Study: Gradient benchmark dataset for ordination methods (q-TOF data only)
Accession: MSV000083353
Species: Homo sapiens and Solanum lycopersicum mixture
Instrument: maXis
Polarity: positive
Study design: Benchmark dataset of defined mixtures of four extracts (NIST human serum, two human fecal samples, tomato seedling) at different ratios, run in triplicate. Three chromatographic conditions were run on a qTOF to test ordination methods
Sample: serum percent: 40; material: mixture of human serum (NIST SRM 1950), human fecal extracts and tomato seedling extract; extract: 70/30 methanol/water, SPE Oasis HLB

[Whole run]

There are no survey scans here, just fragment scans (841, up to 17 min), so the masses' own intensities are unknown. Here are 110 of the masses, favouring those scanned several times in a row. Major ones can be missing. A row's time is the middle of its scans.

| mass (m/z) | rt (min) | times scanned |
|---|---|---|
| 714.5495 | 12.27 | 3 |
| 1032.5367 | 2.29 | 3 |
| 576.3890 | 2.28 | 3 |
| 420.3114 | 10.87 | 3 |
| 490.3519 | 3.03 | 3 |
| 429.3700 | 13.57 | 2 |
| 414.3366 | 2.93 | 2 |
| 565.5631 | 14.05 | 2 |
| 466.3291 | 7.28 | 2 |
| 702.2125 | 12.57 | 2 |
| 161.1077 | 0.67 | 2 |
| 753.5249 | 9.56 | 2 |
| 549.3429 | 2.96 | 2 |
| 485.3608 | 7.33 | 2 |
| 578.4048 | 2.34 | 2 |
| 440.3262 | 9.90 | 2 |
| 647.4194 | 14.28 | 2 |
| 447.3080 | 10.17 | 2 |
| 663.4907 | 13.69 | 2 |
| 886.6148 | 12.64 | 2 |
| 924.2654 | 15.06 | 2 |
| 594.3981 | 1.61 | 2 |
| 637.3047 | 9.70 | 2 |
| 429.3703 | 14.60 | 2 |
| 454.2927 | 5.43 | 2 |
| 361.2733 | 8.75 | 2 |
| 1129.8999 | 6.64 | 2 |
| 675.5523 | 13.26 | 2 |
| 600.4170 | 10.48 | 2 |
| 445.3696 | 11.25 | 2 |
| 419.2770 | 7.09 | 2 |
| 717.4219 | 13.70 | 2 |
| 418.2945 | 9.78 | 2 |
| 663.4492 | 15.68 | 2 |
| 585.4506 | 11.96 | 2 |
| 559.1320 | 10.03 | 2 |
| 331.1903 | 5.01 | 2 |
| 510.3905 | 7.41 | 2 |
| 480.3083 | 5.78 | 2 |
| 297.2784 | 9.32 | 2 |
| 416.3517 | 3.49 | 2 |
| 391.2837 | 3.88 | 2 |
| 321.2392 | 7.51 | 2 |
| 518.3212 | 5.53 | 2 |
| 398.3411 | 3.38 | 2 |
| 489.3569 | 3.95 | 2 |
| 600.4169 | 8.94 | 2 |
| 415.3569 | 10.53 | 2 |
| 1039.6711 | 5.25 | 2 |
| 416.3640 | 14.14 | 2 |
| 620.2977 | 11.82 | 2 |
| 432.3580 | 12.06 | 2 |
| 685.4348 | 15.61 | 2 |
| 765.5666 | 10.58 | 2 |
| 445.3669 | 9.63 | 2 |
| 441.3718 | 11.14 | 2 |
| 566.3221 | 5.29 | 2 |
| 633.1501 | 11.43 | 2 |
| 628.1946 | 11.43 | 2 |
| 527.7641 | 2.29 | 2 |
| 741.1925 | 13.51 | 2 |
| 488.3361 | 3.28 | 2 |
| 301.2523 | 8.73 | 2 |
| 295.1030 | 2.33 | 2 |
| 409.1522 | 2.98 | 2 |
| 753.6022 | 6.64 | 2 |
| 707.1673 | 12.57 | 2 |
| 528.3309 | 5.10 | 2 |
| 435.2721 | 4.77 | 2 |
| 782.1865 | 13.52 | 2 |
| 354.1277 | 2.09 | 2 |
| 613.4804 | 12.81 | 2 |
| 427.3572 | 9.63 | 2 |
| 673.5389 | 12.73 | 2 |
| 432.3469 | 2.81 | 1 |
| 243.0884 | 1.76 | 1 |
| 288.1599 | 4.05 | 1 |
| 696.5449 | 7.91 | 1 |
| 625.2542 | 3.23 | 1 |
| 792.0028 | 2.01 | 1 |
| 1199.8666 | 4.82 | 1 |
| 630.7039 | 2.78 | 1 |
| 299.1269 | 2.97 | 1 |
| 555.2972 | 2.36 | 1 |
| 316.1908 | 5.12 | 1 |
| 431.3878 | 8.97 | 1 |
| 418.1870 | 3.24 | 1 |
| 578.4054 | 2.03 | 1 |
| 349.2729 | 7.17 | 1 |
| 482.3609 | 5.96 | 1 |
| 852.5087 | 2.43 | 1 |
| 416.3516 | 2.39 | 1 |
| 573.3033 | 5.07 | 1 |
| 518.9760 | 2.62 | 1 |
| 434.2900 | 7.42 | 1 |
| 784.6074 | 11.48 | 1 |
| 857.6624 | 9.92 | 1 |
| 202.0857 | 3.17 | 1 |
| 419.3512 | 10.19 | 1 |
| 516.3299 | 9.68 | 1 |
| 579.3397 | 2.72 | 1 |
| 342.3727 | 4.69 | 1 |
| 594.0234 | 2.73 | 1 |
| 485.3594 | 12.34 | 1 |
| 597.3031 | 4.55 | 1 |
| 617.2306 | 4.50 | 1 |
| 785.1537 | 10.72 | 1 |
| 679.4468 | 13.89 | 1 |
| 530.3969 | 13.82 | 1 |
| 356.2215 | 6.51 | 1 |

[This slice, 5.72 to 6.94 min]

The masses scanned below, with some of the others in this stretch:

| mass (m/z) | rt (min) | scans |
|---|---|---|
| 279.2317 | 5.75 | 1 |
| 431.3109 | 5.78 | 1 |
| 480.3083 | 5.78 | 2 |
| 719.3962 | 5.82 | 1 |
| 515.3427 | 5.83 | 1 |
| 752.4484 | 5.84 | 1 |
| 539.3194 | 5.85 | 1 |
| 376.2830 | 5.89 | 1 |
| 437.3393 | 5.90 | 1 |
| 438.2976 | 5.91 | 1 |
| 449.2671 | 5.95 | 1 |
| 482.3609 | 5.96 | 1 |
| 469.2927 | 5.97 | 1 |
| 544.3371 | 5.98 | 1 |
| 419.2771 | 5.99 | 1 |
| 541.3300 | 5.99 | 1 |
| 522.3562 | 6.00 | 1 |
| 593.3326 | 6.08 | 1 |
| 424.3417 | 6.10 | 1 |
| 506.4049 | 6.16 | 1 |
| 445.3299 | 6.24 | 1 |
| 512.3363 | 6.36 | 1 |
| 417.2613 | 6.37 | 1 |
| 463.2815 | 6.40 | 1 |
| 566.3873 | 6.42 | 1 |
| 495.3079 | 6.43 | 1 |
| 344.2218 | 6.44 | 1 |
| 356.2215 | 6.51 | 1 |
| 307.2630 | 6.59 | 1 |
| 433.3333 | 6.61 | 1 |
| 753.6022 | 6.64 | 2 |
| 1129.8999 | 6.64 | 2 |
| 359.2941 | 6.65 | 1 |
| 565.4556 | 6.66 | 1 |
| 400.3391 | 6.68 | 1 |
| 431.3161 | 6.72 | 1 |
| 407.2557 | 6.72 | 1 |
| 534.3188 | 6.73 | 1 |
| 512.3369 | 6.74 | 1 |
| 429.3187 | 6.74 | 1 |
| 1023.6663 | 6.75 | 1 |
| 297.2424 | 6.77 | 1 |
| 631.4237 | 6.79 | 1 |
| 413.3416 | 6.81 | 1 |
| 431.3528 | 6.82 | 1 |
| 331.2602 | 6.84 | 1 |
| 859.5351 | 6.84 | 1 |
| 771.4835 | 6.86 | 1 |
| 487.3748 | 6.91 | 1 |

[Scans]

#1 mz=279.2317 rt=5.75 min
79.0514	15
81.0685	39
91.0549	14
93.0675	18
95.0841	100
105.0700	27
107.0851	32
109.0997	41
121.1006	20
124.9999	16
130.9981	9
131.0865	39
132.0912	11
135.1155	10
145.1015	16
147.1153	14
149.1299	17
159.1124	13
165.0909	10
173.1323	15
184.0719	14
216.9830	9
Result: Ion formula probably C18H31O2+. A better scan would help confirm this.

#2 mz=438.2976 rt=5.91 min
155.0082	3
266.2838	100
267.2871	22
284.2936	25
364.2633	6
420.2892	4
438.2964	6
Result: Tentative formulas, best first: C28H40NO3+, score 0.77. The first would be C28H39NO3 as [M+H]+. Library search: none.

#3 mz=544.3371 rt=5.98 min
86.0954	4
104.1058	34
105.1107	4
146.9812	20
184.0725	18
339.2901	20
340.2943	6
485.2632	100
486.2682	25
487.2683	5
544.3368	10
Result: Composition C26H52NNaO7P+; not identified further. Estimated probability 1.00.
Peak formulas, by exact mass: 544.3368 = C26H52NNaO7P+ precursor | 485.2632 = C23H43NaO7P+ loss of C3H9N | 339.2901 = C24H37N+• | 146.9812 = C2H5NaO4P+ | 104.1058 = C5H14NO+

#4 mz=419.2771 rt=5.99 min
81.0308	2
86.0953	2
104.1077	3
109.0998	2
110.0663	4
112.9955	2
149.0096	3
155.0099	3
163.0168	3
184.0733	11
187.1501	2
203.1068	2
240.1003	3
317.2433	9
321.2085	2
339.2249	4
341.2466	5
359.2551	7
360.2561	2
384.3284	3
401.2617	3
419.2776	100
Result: Mass differences fit C2H4O2 to 359.2551. Low-mass fragments fit 86.0953 C5H12N+. No formula scored well. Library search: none.

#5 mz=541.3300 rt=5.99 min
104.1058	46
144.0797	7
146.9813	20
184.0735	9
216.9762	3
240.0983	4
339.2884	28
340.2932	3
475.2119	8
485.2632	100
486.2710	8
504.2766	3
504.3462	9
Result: Low-mass fragments fit 144.0797 C10H10N+, 104.1058 C5H14NO+. Possible markers: 104.1058 (choline). No formula scored well. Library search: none.

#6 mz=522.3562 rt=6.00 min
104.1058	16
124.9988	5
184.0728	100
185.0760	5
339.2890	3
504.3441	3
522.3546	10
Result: LPC 18:1, C26H52NO7P, [M+H]+; lysophosphatidylcholine by its class-specific fragments. The chain is known only by its carbons and double bonds.
Peak formulas, by exact mass: 522.3546 = C26H53NO7P+ precursor | 184.0728 = C5H15NO4P+ | 124.9988 = C2H6O4P+ | 104.1058 = C5H14NO+

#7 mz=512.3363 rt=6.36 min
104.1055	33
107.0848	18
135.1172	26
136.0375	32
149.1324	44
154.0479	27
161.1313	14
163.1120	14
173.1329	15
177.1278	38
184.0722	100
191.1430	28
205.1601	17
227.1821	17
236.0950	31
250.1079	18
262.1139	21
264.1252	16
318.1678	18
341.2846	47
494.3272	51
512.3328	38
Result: Ion formula probably C24H51NO8P+. A better scan would help confirm this. Estimated probability 0.87.
Peak formulas, by exact mass: 512.3328 = C24H51NO8P+ precursor | 318.1678 = C11H29NO7P+ loss of C13H22O | 191.1430 = C13H19O+ | 184.0722 = C5H15NO4P+ | 163.1120 = C11H15O+ | 161.1313 = C12H17+ | 149.1324 = C11H17+ | 135.1172 = C10H15+ | 107.0848 = C8H11+

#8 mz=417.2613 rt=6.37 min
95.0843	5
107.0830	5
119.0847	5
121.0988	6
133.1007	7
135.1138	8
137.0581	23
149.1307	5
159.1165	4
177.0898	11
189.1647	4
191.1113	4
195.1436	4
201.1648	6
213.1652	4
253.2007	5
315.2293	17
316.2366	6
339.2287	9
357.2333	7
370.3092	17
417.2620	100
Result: Low-mass fragments fit 159.1165 C12H15+, 133.1007 C10H13+, 119.0847 C9H11+, 95.0843 C7H11+. No formula scored well. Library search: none.

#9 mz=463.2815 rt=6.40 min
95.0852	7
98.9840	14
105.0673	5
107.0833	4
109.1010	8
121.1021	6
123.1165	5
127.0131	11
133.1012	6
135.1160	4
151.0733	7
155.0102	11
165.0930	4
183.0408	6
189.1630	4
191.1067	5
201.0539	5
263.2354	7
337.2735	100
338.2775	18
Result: [M+H]+ of C23H43O7P; a weak lead is CCCCCC=CCC=CCCCCCCCC(=O)OCC(O)COP(=O)(O)OCC or something close to it. Estimated probability 0.52.
Structure candidates for C23H43O7P [M+H]+, most likely first: 0.23 CCCCCC=CCC=CCCCCCCCC(=O)OCC(O)COP(=O)(O)OCC | 0.05 CCCCCC=CCC=CCCCCCCCC(=O)OC(CO)COP(=O)(O)OCC (in silico) | 0.72 other
Peak formulas, by exact mass: 337.2735 = C21H37O3+ loss of C2H7O4P | 263.2354 = C18H31O+ | 201.0539 = C12H9O3+ | 191.1067 = C12H15O2+ | 183.0408 = C5H12O5P+ | 155.0102 = C3H8O5P+ | 135.1160 = C10H15+ | 133.1012 = C10H13+ | 123.1165 = C9H15+ | 109.1010 = C8H13+ | 98.9840 = H4O4P+ | 95.0852 = C7H11+

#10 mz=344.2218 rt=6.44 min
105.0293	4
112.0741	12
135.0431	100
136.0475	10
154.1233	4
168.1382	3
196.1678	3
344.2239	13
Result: No formula scored well. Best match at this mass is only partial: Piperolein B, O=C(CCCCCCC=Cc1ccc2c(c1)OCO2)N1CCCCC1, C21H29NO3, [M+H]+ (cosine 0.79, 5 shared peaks).

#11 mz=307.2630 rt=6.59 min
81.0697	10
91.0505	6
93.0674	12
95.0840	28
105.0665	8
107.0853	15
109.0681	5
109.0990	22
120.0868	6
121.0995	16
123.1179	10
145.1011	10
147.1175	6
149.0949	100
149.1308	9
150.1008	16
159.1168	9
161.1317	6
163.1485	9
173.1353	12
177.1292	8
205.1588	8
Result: Low-mass fragments fit 161.1317 C12H17+, 107.0853 C8H11+, 81.0697 C6H9+. Tentative formulas, best first: C20H35O2+, score 0.43. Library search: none.

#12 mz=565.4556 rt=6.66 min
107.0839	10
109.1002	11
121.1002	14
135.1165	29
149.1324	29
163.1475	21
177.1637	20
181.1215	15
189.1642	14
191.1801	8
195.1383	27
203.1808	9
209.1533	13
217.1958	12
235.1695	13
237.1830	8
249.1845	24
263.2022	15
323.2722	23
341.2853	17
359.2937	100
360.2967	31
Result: Low-mass fragments fit 163.1475 C12H19+, 149.1324 C11H17+, 135.1165 C10H15+, 121.1002 C9H13+, 109.1002 C8H13+. No formula scored well. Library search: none.

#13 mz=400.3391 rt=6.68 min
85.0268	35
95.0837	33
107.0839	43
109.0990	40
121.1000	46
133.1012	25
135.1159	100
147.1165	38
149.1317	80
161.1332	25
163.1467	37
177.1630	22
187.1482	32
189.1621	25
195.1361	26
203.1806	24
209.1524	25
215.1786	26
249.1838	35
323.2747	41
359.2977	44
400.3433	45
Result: Low-mass fragments fit 163.1467 C12H19+, 149.1317 C11H17+, 147.1165 C11H15+, 135.1159 C10H15+, 133.1012 C10H13+, 121.1000 C9H13+. No formula scored well. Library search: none.

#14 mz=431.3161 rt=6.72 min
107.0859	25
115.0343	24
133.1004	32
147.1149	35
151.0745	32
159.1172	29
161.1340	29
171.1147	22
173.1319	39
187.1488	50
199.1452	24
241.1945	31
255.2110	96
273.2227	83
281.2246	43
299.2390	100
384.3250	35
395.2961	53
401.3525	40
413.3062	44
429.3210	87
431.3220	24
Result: Composition C27H43O4+; not identified further. A better scan would help confirm this.

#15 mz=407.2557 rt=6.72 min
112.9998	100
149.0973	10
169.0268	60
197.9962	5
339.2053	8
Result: C20H40O6P+; most likely C20H39O6P as [M+H]+. No structure assigned. A better scan would help confirm this. Estimated probability 0.76.
Structure candidates, most likely first: 0.11 CCCCCCCCCCCCCCCC(=O)OCC1COP(=O)(OC)O1 as [M+H]+ (in silico) | 0.06 CCCCCCCCCCCCCCCC(=O)OCC(O)COP(=O)(O)OC as [M+H-H2O]+ | 0.83 other
Peak formulas, by exact mass: 339.2053 = C19H32O3P+ | 112.9998 = CH6O4P+

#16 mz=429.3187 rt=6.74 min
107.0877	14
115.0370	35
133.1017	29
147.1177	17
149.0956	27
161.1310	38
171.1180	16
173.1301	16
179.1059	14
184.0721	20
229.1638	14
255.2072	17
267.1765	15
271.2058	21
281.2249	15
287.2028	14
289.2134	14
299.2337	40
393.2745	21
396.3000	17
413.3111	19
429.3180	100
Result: Low-mass fragments fit 161.1310 C12H17+, 149.0956 C10H13O+. No formula scored well. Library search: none.

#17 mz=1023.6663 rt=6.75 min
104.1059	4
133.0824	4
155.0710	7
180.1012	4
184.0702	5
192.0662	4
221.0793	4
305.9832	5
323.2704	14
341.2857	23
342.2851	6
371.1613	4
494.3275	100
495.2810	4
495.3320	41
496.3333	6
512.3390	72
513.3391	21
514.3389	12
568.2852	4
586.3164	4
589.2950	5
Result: Ion formula probably C62H91N2O10+. Estimated probability 0.90.
Peak formulas, by exact mass: 589.2950 = C39H41O5+ | 514.3389 = C30H46N2O5+• | 513.3391 = C28H49O8+ | 512.3390 = C24H50NO10+ | 494.3275 = C34H42N2O+• | 371.1613 = C25H23O3+ | 323.2704 = C24H35+ | 180.1012 = C10H14NO2+ | 104.1059 = C5H14NO+

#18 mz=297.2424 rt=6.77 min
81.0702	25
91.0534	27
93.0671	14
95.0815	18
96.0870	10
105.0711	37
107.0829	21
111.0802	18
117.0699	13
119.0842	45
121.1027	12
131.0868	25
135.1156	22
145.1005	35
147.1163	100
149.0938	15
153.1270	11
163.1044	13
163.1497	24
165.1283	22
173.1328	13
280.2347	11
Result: Composition C18H33O3+; not identified further. This ion alone may not settle the call. Estimated probability 0.97.
Peak formulas, by exact mass: 153.1270 = C10H17O+ loss of C8H16O2 | 147.1163 = C11H15+ | 145.1005 = C11H13+ | 135.1156 = C10H15+ loss of C8H18O3 | 119.0842 = C9H11+ | 117.0699 = C9H9+ | 111.0802 = C7H11O+ loss of C11H22O2 | 91.0534 = C7H7+ | 81.0702 = C6H9+

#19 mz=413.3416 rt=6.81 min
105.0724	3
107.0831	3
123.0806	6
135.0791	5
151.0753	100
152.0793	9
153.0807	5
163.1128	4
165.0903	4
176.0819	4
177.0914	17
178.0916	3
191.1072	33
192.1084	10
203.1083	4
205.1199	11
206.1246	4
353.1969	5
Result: Ion formula probably C28H45O2+. The call may need more than this one scan. Estimated probability 0.66.
Structure candidates for C28H44O2 [M+H]+, most likely first: 0.19 CC(C)=CCCC(C)CCCC(C)=CCCC1(C)CCc2cc(O)c(C)c(C)c2O1 | 0.11 CC(=CCCC1(C)CCc2c(C)c(O)cc(C)c2O1)CCC=C(C)CCCC(C)C | 0.70 other
Peak formulas, by exact mass: 151.0753 = C9H11O2+ | 135.0791 = C9H11O+ | 123.0806 = C8H11O+

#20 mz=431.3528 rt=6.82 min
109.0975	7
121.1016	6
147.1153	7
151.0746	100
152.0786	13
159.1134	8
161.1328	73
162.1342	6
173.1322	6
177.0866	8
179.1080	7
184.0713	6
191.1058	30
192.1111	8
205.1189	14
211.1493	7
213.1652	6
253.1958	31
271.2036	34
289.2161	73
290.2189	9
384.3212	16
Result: Low-mass fragments fit 173.1322 C13H17+. No formula scored well. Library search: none.

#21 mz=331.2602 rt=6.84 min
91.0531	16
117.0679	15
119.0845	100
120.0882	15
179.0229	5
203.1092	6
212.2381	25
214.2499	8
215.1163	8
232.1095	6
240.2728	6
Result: Low-mass fragments fit 119.0845 C9H11+, 91.0531 C7H7+. Possible markers: 91.0531 (benzyl or tropylium). Tentative formulas, best first: C17H35N2O4+, score 0.13. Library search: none.

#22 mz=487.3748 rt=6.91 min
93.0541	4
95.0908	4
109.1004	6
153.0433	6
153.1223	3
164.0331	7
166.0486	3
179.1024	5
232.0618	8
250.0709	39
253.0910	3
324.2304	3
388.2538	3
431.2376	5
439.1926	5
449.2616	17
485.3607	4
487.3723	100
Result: Low-mass fragments fit 109.1004 C8H13+, 93.0541 C3H9O3+. No formula scored well. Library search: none.

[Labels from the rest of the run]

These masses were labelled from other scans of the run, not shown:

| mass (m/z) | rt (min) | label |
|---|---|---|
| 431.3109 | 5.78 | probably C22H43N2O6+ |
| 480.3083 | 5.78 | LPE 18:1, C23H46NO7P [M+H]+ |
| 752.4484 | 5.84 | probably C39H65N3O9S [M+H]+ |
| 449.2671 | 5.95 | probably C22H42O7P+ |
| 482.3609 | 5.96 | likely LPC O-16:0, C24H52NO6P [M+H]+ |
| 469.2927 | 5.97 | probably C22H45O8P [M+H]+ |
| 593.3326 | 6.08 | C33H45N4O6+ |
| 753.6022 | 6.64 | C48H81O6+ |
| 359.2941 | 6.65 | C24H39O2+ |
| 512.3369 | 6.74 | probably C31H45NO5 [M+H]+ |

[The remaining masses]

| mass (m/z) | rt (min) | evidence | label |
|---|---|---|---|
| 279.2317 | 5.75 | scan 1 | tentatively C18H31O2+ |
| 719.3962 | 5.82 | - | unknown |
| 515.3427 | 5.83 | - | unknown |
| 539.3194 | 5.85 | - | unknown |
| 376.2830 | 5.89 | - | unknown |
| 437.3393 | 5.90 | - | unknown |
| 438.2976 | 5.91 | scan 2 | unknown |
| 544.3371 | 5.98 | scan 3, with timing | probably [M+Na]+ of the molecule that gives 522.3562 (LPC 18:1) |
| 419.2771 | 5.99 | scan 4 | unknown |
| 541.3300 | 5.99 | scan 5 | unknown |
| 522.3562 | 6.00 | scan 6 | LPC 18:1, C26H52NO7P [M+H]+ |
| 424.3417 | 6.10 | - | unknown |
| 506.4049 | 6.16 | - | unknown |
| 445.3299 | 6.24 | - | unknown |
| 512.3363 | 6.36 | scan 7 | tentatively C24H51NO8P+ |
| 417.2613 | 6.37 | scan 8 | unknown |
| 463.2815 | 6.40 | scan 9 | tentatively CCCCCC=CCC=CCCCCCCCC(=O)OCC(O)COP(=O)(O)OCC or an isomer, C23H43O7P [M+H]+ |
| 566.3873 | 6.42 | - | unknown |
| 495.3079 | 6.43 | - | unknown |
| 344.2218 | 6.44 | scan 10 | unknown |
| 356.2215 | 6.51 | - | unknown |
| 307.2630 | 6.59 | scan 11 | unknown |
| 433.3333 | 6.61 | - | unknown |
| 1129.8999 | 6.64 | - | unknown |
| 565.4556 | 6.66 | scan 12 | unknown |
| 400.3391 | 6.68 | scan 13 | unknown |
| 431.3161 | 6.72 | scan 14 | probably C27H43O4+ |
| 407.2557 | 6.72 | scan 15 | probably C20H39O6P [M+H]+ |
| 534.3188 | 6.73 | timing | probably [M+Na]+ of the molecule that gives 512.3369 (C31H45NO5) |
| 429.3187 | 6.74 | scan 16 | unknown |
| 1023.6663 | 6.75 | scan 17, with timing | probably [2M+H]+ of the molecule that gives 512.3369 (C31H45NO5) |
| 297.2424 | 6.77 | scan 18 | probably C18H33O3+ |
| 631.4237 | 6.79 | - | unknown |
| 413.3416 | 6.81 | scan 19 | tentatively C28H45O2+ |
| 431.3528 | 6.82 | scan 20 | unknown |
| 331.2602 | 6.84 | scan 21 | unknown |
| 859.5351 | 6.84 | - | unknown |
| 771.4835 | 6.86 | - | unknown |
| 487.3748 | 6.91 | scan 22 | unknown |

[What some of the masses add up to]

- At 6.00 min, 2 masses probably come from one molecule, LPC 18:1 (C26H52NO7P): 522.3562 [M+H]+ and 544.3371 [M+Na]+.
- At 6.74 min, 3 masses probably come from one molecule, C31H45NO5: 512.3369 [M+H]+, 534.3188 [M+Na]+ and 1023.6663 [2M+H]+.